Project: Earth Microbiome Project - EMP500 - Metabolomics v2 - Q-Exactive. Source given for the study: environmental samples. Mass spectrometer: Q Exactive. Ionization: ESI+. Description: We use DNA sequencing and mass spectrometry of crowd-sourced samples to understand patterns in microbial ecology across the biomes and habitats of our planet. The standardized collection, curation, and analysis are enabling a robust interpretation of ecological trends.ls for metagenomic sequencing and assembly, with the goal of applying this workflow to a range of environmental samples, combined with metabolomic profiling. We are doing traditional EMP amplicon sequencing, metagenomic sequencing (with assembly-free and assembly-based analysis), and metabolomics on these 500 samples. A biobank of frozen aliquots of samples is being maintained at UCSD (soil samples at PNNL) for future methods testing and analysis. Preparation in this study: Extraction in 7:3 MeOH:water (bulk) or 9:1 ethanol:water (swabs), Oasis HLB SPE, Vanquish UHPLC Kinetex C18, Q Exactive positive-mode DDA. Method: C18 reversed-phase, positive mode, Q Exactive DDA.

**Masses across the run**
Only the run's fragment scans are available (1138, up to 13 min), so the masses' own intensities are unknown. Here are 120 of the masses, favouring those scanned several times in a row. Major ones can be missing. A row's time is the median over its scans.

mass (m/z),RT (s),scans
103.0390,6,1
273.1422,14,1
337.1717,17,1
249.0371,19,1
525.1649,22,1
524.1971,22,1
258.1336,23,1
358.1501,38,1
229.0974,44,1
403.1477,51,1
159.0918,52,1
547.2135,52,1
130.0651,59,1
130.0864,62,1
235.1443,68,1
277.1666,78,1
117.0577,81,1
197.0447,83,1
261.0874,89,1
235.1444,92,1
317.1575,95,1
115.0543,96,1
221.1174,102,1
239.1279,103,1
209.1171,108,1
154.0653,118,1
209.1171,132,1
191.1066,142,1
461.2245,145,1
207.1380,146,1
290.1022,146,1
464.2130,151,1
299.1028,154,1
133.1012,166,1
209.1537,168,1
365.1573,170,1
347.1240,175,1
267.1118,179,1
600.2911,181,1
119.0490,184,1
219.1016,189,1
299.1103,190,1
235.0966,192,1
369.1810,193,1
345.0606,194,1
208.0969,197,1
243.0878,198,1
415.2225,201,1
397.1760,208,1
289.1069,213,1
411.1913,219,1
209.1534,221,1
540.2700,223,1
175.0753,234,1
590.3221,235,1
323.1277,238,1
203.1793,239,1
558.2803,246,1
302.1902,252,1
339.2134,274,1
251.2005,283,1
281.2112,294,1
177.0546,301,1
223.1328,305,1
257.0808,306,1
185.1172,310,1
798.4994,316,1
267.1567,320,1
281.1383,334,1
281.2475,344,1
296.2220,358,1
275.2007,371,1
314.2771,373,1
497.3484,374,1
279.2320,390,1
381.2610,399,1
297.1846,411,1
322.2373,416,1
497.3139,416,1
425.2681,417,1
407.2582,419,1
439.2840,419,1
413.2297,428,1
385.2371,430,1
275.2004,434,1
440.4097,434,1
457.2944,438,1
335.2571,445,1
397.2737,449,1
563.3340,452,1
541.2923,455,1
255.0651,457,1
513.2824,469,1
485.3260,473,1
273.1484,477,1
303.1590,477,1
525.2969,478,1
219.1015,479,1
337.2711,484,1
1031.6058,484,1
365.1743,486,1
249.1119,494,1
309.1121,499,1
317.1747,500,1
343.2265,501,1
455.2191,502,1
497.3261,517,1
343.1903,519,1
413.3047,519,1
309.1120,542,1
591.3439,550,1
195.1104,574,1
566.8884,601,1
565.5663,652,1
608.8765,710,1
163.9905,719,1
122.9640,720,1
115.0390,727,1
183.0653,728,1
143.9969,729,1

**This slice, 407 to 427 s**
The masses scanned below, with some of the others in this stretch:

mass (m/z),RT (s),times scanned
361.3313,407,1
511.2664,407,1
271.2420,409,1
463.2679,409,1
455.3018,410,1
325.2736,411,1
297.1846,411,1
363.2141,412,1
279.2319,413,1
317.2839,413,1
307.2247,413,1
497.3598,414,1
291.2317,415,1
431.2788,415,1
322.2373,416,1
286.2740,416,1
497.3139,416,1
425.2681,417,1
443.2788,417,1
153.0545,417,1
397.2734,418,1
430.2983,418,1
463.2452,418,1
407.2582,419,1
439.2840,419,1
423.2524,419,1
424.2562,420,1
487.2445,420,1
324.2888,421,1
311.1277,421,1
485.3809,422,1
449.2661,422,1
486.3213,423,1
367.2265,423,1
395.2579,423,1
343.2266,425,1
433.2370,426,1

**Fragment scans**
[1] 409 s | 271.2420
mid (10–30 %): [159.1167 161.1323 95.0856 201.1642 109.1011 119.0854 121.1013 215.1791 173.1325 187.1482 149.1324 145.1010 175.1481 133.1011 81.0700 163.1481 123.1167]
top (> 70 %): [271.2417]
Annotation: Ion formula C20H31+; adduct and structure open. Estimated probability 1.00.
Assigned peaks: 81.0700 C6H9+ | 95.0856 C7H11+ | 109.1011 C8H13+ | 119.0854 C9H11+ | 121.1013 C9H13+ | 123.1167 C9H15+ | 133.1011 C10H13+ | 145.1010 C11H13+ | 149.1324 C11H17+ | 159.1167 C12H15+ | 161.1323 C12H17+ | 163.1481 C12H19+ | 173.1325 C13H17+ (loss of C7H14) | 175.1481 C13H19+ (loss of C7H12) | 187.1482 C14H19+ (loss of C6H12) | 201.1642 C15H21+ (loss of C5H10) | 215.1791 C16H23+ (loss of C4H8) | 271.2417 C20H31+ precursor

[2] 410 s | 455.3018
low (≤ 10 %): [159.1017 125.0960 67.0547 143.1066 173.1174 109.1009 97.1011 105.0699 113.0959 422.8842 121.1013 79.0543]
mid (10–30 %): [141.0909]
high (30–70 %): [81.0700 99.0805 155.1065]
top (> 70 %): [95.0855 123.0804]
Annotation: Low-mass fragments fit 159.1017 C8H15O3+, 155.1065 C9H15O2+, 143.1066 C8H15O2+, 141.0909 C8H13O2+, 125.0960 C8H13O+, 123.0804 C8H11O+, 99.0805 C6H11O+, 95.0855 C7H11+, 81.0700 C6H9+, 67.0547 C5H7+. Formula candidates: C25H43O7+, score 0.14. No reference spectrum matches.

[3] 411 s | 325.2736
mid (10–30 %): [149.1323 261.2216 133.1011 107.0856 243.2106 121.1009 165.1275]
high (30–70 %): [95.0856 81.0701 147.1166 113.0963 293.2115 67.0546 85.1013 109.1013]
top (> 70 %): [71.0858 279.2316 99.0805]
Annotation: Likely formula C20H36O3 ([M+H]+, ion C20H37O3+). Estimated probability 0.82. Class: Fatty Acyls.
Assigned peaks: 67.0546 C5H7+ | 71.0858 C5H11+ | 81.0701 C6H9+ | 85.1013 C6H13+ | 95.0856 C7H11+ | 99.0805 C6H11O+ | 107.0856 C8H11+ | 109.1013 C8H13+ | 113.0963 C7H13O+ | 121.1009 C9H13+ | 133.1011 C10H13+ | 147.1166 C11H15+ | 149.1323 C11H17+ | 165.1275 C11H17O+ | 243.2106 C18H27+ | 261.2216 C18H29O+ | 279.2316 C18H31O2+ (loss of C2H6O)

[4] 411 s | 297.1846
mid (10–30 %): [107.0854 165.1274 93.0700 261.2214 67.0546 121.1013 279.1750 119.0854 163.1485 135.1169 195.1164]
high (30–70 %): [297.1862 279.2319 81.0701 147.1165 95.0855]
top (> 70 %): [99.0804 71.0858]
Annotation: Ion formula C20H25O2+; adduct and structure open. Estimated probability 0.98.
Assigned peaks: 67.0546 C5H7+ | 71.0858 C5H11+ | 81.0701 C6H9+ | 93.0700 C7H9+ | 95.0855 C7H11+ | 99.0804 C6H11O+ | 107.0854 C8H11+ | 119.0854 C9H11+ | 121.1013 C9H13+ | 135.1169 C10H15+ | 147.1165 C11H15+ | 163.1485 C12H19+ | 165.1274 C11H17O+ | 195.1164 C15H15+ | 279.1750 C20H23O+ (loss of H2O) | 297.1862 C20H25O2+ precursor

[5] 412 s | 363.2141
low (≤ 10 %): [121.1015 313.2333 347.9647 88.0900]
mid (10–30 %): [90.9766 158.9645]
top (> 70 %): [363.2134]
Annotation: Ion formula C19H32NaO5+; adduct and structure open. This ion alone may not settle the call.

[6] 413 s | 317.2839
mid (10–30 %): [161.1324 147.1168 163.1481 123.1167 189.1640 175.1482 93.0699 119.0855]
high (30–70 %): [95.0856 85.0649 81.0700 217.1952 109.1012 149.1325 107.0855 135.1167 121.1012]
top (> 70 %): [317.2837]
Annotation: Ion formula C22H37O+; adduct and structure open. Estimated probability 0.99.
Assigned peaks: 81.0700 C6H9+ | 85.0649 C5H9O+ | 93.0699 C7H9+ | 95.0856 C7H11+ | 107.0855 C8H11+ | 109.1012 C8H13+ | 119.0855 C9H11+ | 121.1012 C9H13+ | 123.1167 C9H15+ | 135.1167 C10H15+ | 147.1168 C11H15+ | 149.1325 C11H17+ | 161.1324 C12H17+ | 163.1481 C12H19+ | 175.1482 C13H19+ | 189.1640 C14H21+ | 217.1952 C16H25+ | 317.2837 C22H37O+ precursor
Chance of each structure for C22H36O [M+H]+: CC(=O)C1(C)CCC2C3CCC4CCCCC4(C)C3CCC21C, p=0.10 | CCC1CCC2C3CCC4CC(=O)C(C)CC4(C)C3CCC12C, p=0.08 | not listed, p=0.82

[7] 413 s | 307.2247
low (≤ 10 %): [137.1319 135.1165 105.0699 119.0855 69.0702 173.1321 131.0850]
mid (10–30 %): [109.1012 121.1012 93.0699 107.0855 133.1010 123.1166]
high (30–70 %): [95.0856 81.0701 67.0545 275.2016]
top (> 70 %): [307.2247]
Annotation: Ion formula probably C17H32NaO3+. May be an in-source fragment. Estimated probability 0.63.
Assigned peaks: 67.0545 C5H7+ | 69.0702 C5H9+ | 81.0701 C6H9+ | 93.0699 C7H9+ | 95.0856 C7H11+ | 105.0699 C8H9+ | 107.0855 C8H11+ | 109.1012 C8H13+ | 119.0855 C9H11+ | 121.1012 C9H13+ | 123.1166 C9H15+ | 131.0850 C10H11+ | 133.1010 C10H13+ | 135.1165 C10H15+ | 137.1319 C10H17+ | 307.2247 C17H32NaO3+ precursor

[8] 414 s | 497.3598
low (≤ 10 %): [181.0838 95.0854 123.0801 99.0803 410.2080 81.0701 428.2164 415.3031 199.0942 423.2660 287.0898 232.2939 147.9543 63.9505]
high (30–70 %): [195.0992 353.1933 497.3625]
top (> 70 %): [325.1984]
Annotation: Low-mass fragments fit 123.0801 C8H11O+, 95.0854 C7H11+. No confident formula. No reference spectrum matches.

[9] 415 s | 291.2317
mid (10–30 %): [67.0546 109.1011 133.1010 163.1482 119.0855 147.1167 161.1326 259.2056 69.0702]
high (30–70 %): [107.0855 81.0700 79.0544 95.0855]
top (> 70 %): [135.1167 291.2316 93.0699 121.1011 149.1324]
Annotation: Ion formula C19H31O2+; adduct and structure open. Estimated probability 1.00. Class: Fatty Acyls.
Assigned peaks: 67.0546 C5H7+ | 69.0702 C5H9+ | 79.0544 C6H7+ | 81.0700 C6H9+ | 93.0699 C7H9+ | 95.0855 C7H11+ | 107.0855 C8H11+ | 109.1011 C8H13+ | 119.0855 C9H11+ | 121.1011 C9H13+ | 133.1010 C10H13+ | 135.1167 C10H15+ | 147.1167 C11H15+ | 149.1324 C11H17+ | 161.1326 C12H17+ | 163.1482 C12H19+ | 259.2056 C18H27O+ (loss of CH4O) | 291.2316 C19H31O2+ precursor

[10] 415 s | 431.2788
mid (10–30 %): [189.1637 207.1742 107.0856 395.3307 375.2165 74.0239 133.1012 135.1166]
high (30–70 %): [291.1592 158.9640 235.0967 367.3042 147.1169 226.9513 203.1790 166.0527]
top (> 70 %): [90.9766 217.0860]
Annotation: Ion formula probably C26H39O5+. Estimated probability 0.54.
Assigned peaks: 107.0856 C8H11+ | 133.1012 C10H13+ | 135.1166 C10H15+ | 147.1169 C11H15+ | 189.1637 C14H21+ | 203.1790 C15H23+ | 207.1742 C14H23O+ | 217.0860 C13H13O3+ | 235.0967 C13H15O4+ | 291.1592 C17H23O4+ | 375.2165 C22H31O5+ (loss of C4H8)

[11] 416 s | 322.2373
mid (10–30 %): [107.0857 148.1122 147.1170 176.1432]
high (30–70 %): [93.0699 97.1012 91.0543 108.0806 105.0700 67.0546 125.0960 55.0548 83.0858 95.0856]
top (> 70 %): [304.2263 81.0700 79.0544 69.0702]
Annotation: Ion formula C19H32NO3+; adduct and structure open. Estimated probability 1.00.
Assigned peaks: 55.0548 C4H7+ | 67.0546 C5H7+ | 69.0702 C5H9+ | 79.0544 C6H7+ | 81.0700 C6H9+ | 83.0858 C6H11+ | 91.0543 C7H7+ | 93.0699 C7H9+ | 95.0856 C7H11+ | 97.1012 C7H13+ | 105.0700 C8H9+ | 107.0857 C8H11+ | 108.0806 C7H10N+ | 125.0960 C8H13O+ | 147.1170 C11H15+ | 148.1122 C10H14N+ | 176.1432 C12H18N+ | 304.2263 C19H30NO2+ (loss of H2O)

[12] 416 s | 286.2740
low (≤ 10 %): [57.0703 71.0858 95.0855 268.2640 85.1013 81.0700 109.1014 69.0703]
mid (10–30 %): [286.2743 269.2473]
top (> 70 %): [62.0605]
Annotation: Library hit: Pentadecanoyl Ethanolamide; C17H35NO2; [M+H]+; CCCCCCCCCCCCCCC(=O)NCCO. Lipid shorthand: NAE 15:0. The spectrum does not place double bonds or branches. Compound class: Organic nitrogen compounds > Organonitrogen compounds.
Assigned peaks: 57.0703 C4H9+ | 62.0605 C2H8NO+ | 69.0703 C5H9+ | 71.0858 C5H11+ | 81.0700 C6H9+ | 85.1013 C6H13+ | 95.0855 C7H11+ | 109.1014 C8H13+ | 268.2640 C17H34NO+ (loss of H2O) | 269.2473 C17H33O2+ (loss of NH3) | 286.2743 C17H36NO2+ precursor

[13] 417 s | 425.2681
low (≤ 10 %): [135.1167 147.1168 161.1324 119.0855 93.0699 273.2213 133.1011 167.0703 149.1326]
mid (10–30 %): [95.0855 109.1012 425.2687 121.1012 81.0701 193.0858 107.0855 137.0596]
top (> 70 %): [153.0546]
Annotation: Ion formula C27H37O4+; adduct and structure open. Estimated probability 0.99.
Assigned peaks: 81.0701 C6H9+ | 93.0699 C7H9+ | 95.0855 C7H11+ | 107.0855 C8H11+ | 109.1012 C8H13+ | 119.0855 C9H11+ | 121.1012 C9H13+ | 133.1011 C10H13+ | 135.1167 C10H15+ | 137.0596 C8H9O2+ | 147.1168 C11H15+ | 149.1326 C11H17+ | 153.0546 C8H9O3+ | 161.1324 C12H17+ | 167.0703 C9H11O3+ | 193.0858 C11H13O3+ | 273.2213 C19H29O+ | 425.2687 C27H37O4+ precursor

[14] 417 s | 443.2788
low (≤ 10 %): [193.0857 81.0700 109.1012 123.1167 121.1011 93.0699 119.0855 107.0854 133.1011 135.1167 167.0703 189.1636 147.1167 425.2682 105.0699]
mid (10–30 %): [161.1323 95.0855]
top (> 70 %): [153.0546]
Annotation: Ion formula C27H39O5+; adduct and structure open. Estimated probability 1.00. Class: Prenol lipids.
Assigned peaks: 81.0700 C6H9+ | 93.0699 C7H9+ | 95.0855 C7H11+ | 107.0854 C8H11+ | 109.1012 C8H13+ | 119.0855 C9H11+ | 121.1011 C9H13+ | 123.1167 C9H15+ | 133.1011 C10H13+ | 135.1167 C10H15+ | 153.0546 C8H9O3+ | 161.1323 C12H17+ | 193.0857 C11H13O3+

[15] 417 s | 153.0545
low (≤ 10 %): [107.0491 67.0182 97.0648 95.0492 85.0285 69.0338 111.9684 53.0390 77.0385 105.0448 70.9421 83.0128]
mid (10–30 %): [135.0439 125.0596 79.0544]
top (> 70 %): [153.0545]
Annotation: Ion formula C8H9O3+; adduct and structure open. Estimated probability 1.00.
Assigned peaks: 67.0182 C4H3O+ (loss of C4H6O2) | 69.0338 C4H5O+ (loss of C4H4O2) | 79.0544 C6H7+ (loss of C2H2O3) | 85.0285 C4H5O2+ (loss of C4H4O) | 95.0492 C6H7O+ (loss of C2H2O2) | 97.0648 C6H9O+ (loss of C2O2) | 107.0491 C7H7O+ (loss of CH2O2) | 125.0596 C7H9O2+ (loss of CO) | 135.0439 C8H7O2+ (loss of H2O) | 153.0545 C8H9O3+ precursor

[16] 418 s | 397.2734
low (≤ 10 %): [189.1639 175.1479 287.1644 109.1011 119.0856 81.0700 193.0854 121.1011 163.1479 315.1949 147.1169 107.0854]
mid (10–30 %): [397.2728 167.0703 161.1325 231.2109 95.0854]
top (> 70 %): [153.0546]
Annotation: Ion formula C26H37O3+; adduct and structure open. Estimated probability 0.96.
Assigned peaks: 81.0700 C6H9+ | 95.0854 C7H11+ | 107.0854 C8H11+ | 109.1011 C8H13+ | 119.0856 C9H11+ | 121.1011 C9H13+ | 147.1169 C11H15+ | 153.0546 C8H9O3+ | 161.1325 C12H17+ | 163.1479 C12H19+ | 167.0703 C9H11O3+ | 175.1479 C13H19+ | 189.1639 C14H21+ | 193.0854 C11H13O3+ | 231.2109 C17H27+ | 287.1644 C18H23O3+ | 315.1949 C20H27O3+ (loss of C6H10) | 397.2728 C26H37O3+ precursor
Chance of each structure for C26H38O4 [M+H-H2O]+: sartorypyrone D, C=C1CCC(O)C(C)(C)C1CCC(C)=CCCC(C)=CCc1c(O)cc(C)oc1=O, p=0.21 | sartorypyrone F, C=C1CCC2C(C)(C)C(O)CCC2(C)C1CCC(C)=CCc1c(O)cc(C)oc1=O, p=0.05 | CC(=CCCC(C)=CCc1c(O)cc(C)oc1=O)CCC=C(C)CCC1OC1(C)C, p=0.03 | not listed, p=0.71

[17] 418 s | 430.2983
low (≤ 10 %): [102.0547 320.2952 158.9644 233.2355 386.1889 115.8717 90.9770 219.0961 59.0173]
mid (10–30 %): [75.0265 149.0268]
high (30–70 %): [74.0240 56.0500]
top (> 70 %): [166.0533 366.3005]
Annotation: Likely formula C23H43NO4S ([M+H]+, ion C23H44NO4S+). Estimated probability 0.99.
Assigned peaks: 56.0500 C3H6N+ | 74.0240 C2H4NO2+ | 75.0265 C3H7S+ | 102.0547 C4H8NO2+ | 149.0268 C5H9O3S+ | 166.0533 C5H12NO3S+ | 320.2952 C21H38NO+ | 366.3005 C22H40NO3+ (loss of CH4OS)

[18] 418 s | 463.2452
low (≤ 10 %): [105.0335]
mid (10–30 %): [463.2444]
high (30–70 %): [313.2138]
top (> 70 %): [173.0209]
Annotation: Ion formula C27H36NaO5+; adduct and structure open. This ion alone may not settle the call. Estimated probability 0.93.
Assigned peaks: 173.0209 C8H6NaO3+ | 313.2138 C19H30NaO2+ | 463.2444 C27H36NaO5+ precursor

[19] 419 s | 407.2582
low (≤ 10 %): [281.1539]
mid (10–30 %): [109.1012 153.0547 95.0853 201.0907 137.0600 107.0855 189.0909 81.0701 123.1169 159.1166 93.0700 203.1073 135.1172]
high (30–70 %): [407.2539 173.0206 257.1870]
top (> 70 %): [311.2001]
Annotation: Low-mass fragments fit 159.1166 C12H15+, 153.0547 C8H9O3+, 137.0600 C8H9O2+, 135.1172 C10H15+, 123.1169 C9H15+, 109.1012 C8H13+, 107.0855 C8H11+, 95.0853 C7H11+, 93.0700 C7H9+, 81.0701 C6H9+. No confident formula. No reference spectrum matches.

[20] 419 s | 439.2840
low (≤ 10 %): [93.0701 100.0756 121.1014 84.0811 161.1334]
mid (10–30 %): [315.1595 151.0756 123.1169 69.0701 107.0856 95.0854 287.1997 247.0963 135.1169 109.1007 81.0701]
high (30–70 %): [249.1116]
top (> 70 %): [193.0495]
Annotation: Ion formula probably C28H39O4+. Estimated probability 0.77.
Assigned peaks: 69.0701 C5H9+ | 81.0701 C6H9+ | 93.0701 C7H9+ | 95.0854 C7H11+ | 107.0856 C8H11+ | 109.1007 C8H13+ | 121.1014 C9H13+ | 123.1169 C9H15+ | 135.1169 C10H15+ | 151.0756 C9H11O2+ | 161.1334 C12H17+ | 193.0495 C10H9O4+ | 247.0963 C14H15O4+ | 249.1116 C14H17O4+ | 287.1997 C19H27O2+ | 315.1595 C19H23O4+

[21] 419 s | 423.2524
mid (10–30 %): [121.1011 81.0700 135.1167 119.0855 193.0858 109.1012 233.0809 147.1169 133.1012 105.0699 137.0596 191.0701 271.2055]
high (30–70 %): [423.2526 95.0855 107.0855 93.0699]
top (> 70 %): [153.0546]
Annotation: Ion formula probably C27H35O4+. Estimated probability 0.70.
Assigned peaks: 81.0700 C6H9+ | 93.0699 C7H9+ | 95.0855 C7H11+ | 105.0699 C8H9+ | 107.0855 C8H11+ | 109.1012 C8H13+ | 119.0855 C9H11+ | 121.1011 C9H13+ | 133.1012 C10H13+ | 135.1167 C10H15+ | 137.0596 C8H9O2+ | 147.1169 C11H15+ | 153.0546 C8H9O3+ | 191.0701 C11H11O3+ | 193.0858 C11H13O3+ | 233.0809 C13H13O4+ | 271.2055 C19H27O+ | 423.2526 C27H35O4+ precursor

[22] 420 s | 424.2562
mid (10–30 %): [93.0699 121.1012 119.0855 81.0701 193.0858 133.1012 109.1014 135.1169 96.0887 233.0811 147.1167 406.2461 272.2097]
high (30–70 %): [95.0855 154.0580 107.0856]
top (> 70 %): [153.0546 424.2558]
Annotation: Neutral losses: H2O to 406.2461. Low-mass fragments fit 153.0546 C8H9O3+, 147.1167 C11H15+, 135.1169 C10H15+, 133.1012 C10H13+, 121.1012 C9H13+, 119.0855 C9H11+, 109.1014 C8H13+, 107.0856 C8H11+, 95.0855 C7H11+, 93.0699 C7H9+, 81.0701 C6H9+. No confident formula. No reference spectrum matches.

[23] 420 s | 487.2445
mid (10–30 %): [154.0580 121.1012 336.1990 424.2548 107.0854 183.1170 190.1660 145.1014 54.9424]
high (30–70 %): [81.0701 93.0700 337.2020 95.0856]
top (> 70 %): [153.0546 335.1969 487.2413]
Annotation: Low-mass fragments fit 153.0546 C8H9O3+, 145.1014 C11H13+, 121.1012 C9H13+, 107.0854 C8H11+, 95.0856 C7H11+, 93.0700 C7H9+, 81.0701 C6H9+. No confident formula. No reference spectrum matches.

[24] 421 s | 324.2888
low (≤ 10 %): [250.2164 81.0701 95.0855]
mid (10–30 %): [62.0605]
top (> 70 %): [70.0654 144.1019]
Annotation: A weak lead: NAE 18:2, C20H37NO2, [M+H]+. Estimated probability 0.55.
Assigned peaks: 62.0605 C2H8NO+ | 70.0654 C4H8N+ | 144.1019 C7H14NO2+ | 250.2164 C16H28NO+ (loss of C4H10O)

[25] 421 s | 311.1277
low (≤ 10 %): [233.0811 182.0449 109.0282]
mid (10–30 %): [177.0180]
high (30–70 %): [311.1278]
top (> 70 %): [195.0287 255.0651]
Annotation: Ion formula C19H19O4+; adduct and structure open. May be an in-source fragment. Estimated probability 0.97.
Assigned peaks: 177.0180 C9H5O4+ | 255.0651 C15H11O4+ (loss of C4H8) | 311.1278 C19H19O4+ precursor

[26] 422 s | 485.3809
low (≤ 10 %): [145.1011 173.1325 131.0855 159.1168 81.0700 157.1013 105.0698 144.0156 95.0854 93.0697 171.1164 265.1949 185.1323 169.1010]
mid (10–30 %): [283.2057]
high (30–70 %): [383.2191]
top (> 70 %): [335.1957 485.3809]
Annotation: Low-mass fragments fit 173.1325 C13H17+, 159.1168 C12H15+, 145.1011 C11H13+, 131.0855 C10H11+, 81.0700 C6H9+. No confident formula. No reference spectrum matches.

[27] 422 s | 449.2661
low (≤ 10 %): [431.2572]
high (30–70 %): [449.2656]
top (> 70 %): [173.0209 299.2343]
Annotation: Likely formula C27H38O4 ([M+Na]+, ion C27H38NaO4+). Estimated probability 0.96.
Assigned peaks: 173.0209 C8H6NaO3+ | 299.2343 C19H32NaO+ | 449.2656 C27H38NaO4+ precursor

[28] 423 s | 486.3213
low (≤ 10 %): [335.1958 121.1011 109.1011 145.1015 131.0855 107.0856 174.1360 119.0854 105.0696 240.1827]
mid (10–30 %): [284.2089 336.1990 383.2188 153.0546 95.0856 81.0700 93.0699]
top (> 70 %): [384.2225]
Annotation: Low-mass fragments fit 153.0546 C8H9O3+, 145.1015 C11H13+, 131.0855 C10H11+, 121.1011 C9H13+, 119.0854 C9H11+, 109.1011 C8H13+, 107.0856 C8H11+, 105.0696 C8H9+, 95.0856 C7H11+, 93.0699 C7H9+, 81.0700 C6H9+. No confident formula. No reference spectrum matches.

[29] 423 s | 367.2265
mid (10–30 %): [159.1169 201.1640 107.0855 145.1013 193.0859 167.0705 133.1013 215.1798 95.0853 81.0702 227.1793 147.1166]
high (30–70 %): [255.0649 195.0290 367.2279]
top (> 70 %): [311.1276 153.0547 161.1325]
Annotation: Ion formula probably C24H31O3+. A better scan would help confirm this. Estimated probability 0.88.
Assigned peaks: 81.0702 C6H9+ | 95.0853 C7H11+ | 107.0855 C8H11+ | 133.1013 C10H13+ | 145.1013 C11H13+ | 147.1166 C11H15+ | 153.0547 C8H9O3+ | 159.1169 C12H15+ | 161.1325 C12H17+ | 167.0705 C9H11O3+ | 193.0859 C11H13O3+ | 201.1640 C15H21+ | 215.1798 C16H23+ | 227.1793 C17H23+ | 367.2279 C24H31O3+ precursor

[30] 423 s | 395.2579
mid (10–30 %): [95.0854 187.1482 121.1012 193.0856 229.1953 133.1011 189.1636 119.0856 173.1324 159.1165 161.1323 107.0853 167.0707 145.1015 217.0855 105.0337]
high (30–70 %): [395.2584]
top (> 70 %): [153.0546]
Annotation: Ion formula C26H35O3+; adduct and structure open. Estimated probability 0.99.
Assigned peaks: 95.0854 C7H11+ | 105.0337 C7H5O+ | 107.0853 C8H11+ | 119.0856 C9H11+ | 121.1012 C9H13+ | 133.1011 C10H13+ | 145.1015 C11H13+ | 153.0546 C8H9O3+ | 159.1165 C12H15+ | 161.1323 C12H17+ | 167.0707 C9H11O3+ | 173.1324 C13H17+ | 187.1482 C14H19+ | 189.1636 C14H21+ | 193.0856 C11H13O3+ | 217.0855 C13H13O3+ | 229.1953 C17H25+ | 395.2584 C26H35O3+ precursor

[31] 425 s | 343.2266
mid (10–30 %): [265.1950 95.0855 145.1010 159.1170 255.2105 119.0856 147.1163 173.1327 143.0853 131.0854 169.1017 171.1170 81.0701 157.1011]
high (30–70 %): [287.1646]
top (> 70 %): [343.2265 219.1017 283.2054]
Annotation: Ion formula C22H31O3+; adduct and structure open. Estimated probability 1.00.
Assigned peaks: 81.0701 C6H9+ | 95.0855 C7H11+ | 119.0856 C9H11+ | 131.0854 C10H11+ | 143.0853 C11H11+ | 145.1010 C11H13+ | 147.1163 C11H15+ | 157.1011 C12H13+ | 159.1170 C12H15+ | 169.1017 C13H13+ | 171.1170 C13H15+ | 173.1327 C13H17+ | 219.1017 C13H15O3+ | 255.2105 C19H27+ (loss of C3H4O3) | 265.1950 C20H25+ (loss of C2H6O3) | 283.2054 C20H27O+ (loss of C2H4O2) | 287.1646 C18H23O3+ (loss of C4H8) | 343.2265 C22H31O3+ precursor

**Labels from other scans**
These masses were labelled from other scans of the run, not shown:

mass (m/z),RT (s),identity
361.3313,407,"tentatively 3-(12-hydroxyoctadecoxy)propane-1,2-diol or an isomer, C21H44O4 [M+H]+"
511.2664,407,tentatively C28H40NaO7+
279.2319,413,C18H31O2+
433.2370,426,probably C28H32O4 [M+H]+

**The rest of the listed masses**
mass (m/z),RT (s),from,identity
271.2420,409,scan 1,C20H31+
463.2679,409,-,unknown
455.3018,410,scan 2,unknown
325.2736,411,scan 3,probably C20H36O3 [M+H]+
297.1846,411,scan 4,C20H25O2+
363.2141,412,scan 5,probably C19H32NaO5+
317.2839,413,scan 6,C22H37O+
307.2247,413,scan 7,tentatively C17H32NaO3+
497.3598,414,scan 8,unknown
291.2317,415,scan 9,C19H31O2+
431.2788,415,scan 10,tentatively C26H39O5+
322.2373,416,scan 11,C19H32NO3+
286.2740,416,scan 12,"putatively Pentadecanoyl Ethanolamide or an isomer, C17H35NO2 [M+H]+"
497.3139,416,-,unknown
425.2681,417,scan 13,C27H37O4+
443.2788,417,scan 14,C27H39O5+
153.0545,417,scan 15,C8H9O3+
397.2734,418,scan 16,C26H37O3+
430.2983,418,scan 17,probably C23H43NO4S [M+H]+
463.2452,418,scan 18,probably C27H36NaO5+
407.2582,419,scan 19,unknown
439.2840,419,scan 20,tentatively C28H39O4+
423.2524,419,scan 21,tentatively C27H35O4+
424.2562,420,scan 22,unknown
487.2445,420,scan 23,unknown
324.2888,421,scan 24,"tentatively NAE 18:2, C20H37NO2 [M+H]+"
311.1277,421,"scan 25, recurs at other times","probably C19H19O4+ (perhaps background, or a peak's tail)"
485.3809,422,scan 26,unknown
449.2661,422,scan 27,probably C27H38O4 [M+Na]+
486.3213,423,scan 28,unknown
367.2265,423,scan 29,tentatively C24H31O3+
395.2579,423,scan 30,C26H35O3+
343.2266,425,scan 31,C22H31O3+